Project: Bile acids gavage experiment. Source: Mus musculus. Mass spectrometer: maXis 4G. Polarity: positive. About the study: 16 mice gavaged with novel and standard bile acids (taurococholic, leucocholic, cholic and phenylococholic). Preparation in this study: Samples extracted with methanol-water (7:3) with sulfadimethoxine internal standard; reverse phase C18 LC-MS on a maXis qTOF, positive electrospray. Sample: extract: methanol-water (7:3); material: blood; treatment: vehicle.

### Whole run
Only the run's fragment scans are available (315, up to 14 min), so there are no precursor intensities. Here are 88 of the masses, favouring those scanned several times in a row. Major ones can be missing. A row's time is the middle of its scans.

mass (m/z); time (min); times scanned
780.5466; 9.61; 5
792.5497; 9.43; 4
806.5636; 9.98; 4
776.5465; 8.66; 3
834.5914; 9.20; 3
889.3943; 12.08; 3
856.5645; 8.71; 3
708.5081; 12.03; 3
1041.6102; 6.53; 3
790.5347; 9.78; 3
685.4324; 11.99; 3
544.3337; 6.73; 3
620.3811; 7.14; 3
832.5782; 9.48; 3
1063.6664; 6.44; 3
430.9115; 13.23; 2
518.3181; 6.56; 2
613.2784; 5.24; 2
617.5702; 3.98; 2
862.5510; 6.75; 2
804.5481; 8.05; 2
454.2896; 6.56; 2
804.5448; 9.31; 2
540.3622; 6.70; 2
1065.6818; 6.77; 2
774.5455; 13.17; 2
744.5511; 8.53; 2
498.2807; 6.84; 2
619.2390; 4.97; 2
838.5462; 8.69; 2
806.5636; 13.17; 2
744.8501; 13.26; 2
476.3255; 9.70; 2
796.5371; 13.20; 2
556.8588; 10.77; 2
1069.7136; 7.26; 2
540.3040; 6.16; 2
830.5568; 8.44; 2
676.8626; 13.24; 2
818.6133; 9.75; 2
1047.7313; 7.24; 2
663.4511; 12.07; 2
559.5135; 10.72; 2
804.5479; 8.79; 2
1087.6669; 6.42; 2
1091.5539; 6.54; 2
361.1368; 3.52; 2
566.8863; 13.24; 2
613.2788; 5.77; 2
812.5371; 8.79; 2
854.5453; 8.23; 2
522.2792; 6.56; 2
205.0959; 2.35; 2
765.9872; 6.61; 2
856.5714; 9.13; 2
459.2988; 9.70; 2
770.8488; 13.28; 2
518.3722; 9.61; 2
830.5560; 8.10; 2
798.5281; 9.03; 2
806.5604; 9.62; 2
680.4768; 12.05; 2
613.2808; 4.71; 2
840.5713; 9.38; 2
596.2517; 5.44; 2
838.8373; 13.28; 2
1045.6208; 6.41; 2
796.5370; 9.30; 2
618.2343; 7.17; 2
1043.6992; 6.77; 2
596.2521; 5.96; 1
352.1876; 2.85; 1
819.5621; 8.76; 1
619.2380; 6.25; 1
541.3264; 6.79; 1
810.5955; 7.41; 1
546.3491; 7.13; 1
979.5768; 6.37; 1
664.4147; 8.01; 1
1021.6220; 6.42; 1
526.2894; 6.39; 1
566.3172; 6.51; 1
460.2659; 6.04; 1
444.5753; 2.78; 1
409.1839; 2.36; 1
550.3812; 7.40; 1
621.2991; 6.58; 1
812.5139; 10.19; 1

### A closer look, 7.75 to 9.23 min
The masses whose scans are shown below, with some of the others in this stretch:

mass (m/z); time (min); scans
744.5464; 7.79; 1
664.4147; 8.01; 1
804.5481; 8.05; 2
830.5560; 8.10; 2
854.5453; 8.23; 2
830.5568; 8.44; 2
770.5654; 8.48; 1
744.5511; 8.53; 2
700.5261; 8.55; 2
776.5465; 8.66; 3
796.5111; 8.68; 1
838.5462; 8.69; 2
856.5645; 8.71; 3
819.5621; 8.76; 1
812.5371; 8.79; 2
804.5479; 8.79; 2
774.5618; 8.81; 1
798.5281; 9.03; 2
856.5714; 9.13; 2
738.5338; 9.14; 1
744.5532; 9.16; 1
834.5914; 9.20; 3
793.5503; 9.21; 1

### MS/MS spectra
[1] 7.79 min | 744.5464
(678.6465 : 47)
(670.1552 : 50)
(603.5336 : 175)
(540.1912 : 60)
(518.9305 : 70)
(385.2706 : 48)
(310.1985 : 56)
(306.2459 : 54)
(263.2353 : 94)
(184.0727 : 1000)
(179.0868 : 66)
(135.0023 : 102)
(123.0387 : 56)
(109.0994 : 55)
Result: Ion formula probably C41H79NO8P+. Confidence 0.89. Class: Glycerophospholipids.
Assigned peaks:
603.5336: C39H71O4+
385.2706: C18H42O6P+
179.0868: C14H11+

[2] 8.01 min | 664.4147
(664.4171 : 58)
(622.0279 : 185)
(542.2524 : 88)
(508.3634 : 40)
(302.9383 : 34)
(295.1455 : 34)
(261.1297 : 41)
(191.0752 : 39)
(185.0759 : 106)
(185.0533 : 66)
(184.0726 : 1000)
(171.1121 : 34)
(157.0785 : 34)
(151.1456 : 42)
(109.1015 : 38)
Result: C33H63NO10P+; most likely C33H62NO10P as [M+H]+. No structure assigned. Confidence 0.84. Class: Glycerophospholipids.
Assigned peaks:
664.4171: precursor
261.1297: C19H17O+

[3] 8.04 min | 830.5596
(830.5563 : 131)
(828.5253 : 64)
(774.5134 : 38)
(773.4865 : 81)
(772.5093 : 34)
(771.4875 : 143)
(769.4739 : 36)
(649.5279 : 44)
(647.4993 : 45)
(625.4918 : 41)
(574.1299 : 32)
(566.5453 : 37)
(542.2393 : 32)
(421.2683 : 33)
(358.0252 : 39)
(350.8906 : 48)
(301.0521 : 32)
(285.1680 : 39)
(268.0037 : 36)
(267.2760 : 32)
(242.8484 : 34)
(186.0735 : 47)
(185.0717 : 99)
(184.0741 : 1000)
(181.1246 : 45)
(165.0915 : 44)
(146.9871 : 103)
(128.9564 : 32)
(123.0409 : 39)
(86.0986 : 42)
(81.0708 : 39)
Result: Tentatively the lipid PC 40:7;O (C48H82NO9P, [M+H-H2O]+). Confidence 0.56.
Assigned peaks:
165.0915: C10H13O2+

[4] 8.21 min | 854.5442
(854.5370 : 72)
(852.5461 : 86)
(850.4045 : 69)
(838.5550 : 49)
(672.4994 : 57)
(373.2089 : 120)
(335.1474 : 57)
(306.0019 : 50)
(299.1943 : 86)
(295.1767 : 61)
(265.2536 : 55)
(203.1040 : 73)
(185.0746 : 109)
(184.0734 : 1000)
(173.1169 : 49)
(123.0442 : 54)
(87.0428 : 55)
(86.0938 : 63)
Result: Ion formula probably C46H81NO11P+. This scan alone may not settle the call. Confidence 0.64.
Assigned peaks:
295.1767: C13H27O7+
265.2536: C18H33O+
173.1169: C9H17O3+
123.0442: C7H7O2+

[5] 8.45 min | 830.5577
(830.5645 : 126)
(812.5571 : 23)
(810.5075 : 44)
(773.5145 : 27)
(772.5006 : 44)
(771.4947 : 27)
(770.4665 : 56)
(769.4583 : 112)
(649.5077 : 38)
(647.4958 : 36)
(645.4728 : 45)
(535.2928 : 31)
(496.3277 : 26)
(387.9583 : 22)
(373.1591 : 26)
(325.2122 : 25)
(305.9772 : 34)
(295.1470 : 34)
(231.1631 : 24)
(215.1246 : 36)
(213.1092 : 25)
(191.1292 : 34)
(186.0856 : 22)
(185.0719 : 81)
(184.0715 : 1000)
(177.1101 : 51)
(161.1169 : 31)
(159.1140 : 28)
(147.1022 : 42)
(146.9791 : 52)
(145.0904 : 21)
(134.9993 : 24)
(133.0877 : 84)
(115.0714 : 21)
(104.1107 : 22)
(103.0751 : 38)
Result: Ion formula probably C46H82NNaO8P+. Confidence 0.89. Class: Glycerophospholipids. This scan alone may not settle the call.
Assigned peaks:
830.5645: precursor
147.1022: C7H15O3+

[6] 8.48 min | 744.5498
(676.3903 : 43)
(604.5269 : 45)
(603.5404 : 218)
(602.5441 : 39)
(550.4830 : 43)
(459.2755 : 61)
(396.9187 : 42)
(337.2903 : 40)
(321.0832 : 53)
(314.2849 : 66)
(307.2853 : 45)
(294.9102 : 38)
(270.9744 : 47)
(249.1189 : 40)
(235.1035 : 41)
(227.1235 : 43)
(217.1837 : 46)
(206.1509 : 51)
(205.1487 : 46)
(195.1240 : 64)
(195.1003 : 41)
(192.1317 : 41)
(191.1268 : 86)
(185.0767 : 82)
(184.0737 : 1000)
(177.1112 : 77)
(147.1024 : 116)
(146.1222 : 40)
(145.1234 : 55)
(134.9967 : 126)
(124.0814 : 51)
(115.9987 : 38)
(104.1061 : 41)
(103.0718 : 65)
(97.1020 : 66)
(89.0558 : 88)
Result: The ion is C41H79NO8P+. Confidence 0.94. Class: Glycerophospholipids.
Assigned peaks:
603.5404: C39H71O4+
550.4830: C34H64NO4+
314.2849: C22H36N+
195.1240: C8H19O5+
191.1268: C9H19O4+
147.1024: C7H15O3+
145.1234: C8H17O2+
104.1061: C5H14NO+
97.1020: C7H13+

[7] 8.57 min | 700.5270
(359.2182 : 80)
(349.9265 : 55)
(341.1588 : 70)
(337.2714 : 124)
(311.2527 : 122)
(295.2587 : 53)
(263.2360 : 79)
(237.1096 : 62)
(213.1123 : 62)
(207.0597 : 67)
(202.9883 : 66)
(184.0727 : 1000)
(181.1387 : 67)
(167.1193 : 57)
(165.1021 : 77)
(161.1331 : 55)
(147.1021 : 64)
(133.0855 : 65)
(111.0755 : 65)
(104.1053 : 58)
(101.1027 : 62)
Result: Formula only (level 4): ion C39H75NO7P+; adduct uncertain.
Assigned peaks:
359.2182: C15H36O7P+
263.2360: C18H31O+
213.1123: C11H17O4+
161.1331: C12H17+
147.1021: C7H15O3+

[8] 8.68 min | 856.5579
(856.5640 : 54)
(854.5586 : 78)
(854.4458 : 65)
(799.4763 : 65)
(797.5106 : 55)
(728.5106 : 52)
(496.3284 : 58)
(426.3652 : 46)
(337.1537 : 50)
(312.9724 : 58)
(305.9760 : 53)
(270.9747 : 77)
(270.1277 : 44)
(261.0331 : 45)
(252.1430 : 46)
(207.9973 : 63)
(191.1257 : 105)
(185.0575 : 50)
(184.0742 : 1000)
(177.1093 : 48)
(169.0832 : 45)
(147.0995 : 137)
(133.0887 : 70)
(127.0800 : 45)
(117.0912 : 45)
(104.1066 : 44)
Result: Ion formula probably C46H83NO11P+. This scan alone may not settle the call. Confidence 0.80.
Assigned peaks:
856.5640: precursor
496.3284: C27H46NO7+
252.1430: C10H22NO6+
185.0575: C5H14O5P+
117.0912: C6H13O2+
104.1066: C5H14NO+

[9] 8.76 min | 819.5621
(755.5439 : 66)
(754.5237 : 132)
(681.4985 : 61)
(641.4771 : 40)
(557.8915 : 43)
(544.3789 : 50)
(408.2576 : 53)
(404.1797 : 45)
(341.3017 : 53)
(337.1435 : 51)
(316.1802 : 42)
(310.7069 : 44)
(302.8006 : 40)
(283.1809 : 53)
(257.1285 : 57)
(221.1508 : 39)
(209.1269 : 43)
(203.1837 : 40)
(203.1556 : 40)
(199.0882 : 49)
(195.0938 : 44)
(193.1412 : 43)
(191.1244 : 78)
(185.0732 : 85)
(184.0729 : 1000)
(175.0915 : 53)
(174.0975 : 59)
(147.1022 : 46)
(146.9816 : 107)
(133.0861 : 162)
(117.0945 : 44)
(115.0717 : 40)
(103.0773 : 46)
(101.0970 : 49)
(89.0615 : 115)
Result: Tentatively the lipid PC 38:8 (C46H76NO8P, [M+NH4]+). Confidence 0.58.
Assigned peaks:
544.3789: C29H55NO6P+
147.1022: C7H15O3+
101.0970: C6H13O+

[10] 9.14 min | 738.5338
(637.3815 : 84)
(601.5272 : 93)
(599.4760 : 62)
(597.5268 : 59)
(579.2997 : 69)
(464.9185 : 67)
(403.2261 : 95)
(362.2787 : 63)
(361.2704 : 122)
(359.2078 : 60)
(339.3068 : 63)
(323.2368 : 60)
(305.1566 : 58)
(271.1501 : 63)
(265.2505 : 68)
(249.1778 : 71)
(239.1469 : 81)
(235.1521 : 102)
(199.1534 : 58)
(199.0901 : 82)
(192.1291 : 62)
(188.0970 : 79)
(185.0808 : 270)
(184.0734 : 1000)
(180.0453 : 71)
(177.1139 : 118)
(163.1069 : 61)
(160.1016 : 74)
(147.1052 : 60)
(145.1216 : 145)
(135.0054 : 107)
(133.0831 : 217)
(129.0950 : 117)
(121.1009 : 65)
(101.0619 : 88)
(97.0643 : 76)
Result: Fragments with one fitting formula: 163.1069 C6H15N2O3+, 121.1009 C9H13+.

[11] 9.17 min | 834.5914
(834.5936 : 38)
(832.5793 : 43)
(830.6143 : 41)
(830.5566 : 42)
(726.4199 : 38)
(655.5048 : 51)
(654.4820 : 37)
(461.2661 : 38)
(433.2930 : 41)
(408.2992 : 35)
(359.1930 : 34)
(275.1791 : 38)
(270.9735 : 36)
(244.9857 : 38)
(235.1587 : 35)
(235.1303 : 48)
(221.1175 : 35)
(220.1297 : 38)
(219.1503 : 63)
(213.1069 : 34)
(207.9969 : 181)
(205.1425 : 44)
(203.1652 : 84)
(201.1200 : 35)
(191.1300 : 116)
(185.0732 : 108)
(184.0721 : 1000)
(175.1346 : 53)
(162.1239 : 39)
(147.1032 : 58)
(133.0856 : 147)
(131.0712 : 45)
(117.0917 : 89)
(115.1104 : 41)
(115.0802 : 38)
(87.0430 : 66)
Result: phosphatidylcholine; PC 40:6; C48H84NO8P; [M+H]+. Only the total of carbons and double bonds is known.
Assigned peaks:
834.5936: precursor
205.1425: C10H21O4+
203.1652: C11H23O3+
191.1300: C12H17NO+•
175.1346: C9H19O3+
131.0712: C6H11O3+
117.0917: C6H13O2+
87.0430: C4H7O2+

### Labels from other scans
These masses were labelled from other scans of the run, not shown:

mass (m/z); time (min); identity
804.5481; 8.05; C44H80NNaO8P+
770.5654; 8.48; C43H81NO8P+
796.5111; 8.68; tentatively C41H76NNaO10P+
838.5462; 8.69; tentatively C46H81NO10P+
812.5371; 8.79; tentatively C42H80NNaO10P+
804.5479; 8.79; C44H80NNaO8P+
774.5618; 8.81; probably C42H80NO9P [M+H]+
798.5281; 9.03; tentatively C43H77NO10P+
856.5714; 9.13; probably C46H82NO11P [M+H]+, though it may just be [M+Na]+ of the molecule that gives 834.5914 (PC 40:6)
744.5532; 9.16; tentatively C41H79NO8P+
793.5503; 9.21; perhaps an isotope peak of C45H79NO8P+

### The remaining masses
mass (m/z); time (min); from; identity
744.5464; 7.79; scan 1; tentatively C41H79NO8P+
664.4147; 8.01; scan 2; probably C33H62NO10P [M+H]+
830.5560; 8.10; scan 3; tentatively PC 40:7;O, C48H82NO9P [M+H-H2O]+
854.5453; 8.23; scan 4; tentatively C46H81NO11P+
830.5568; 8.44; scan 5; tentatively C46H82NNaO8P+
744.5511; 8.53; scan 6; C41H79NO8P+
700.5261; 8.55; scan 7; C39H75NO7P+
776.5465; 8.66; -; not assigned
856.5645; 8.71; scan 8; tentatively C46H83NO11P+
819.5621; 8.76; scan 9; tentatively PC 38:8, C46H76NO8P [M+NH4]+
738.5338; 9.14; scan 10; not assigned
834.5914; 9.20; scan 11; PC 40:6, C48H84NO8P [M+H]+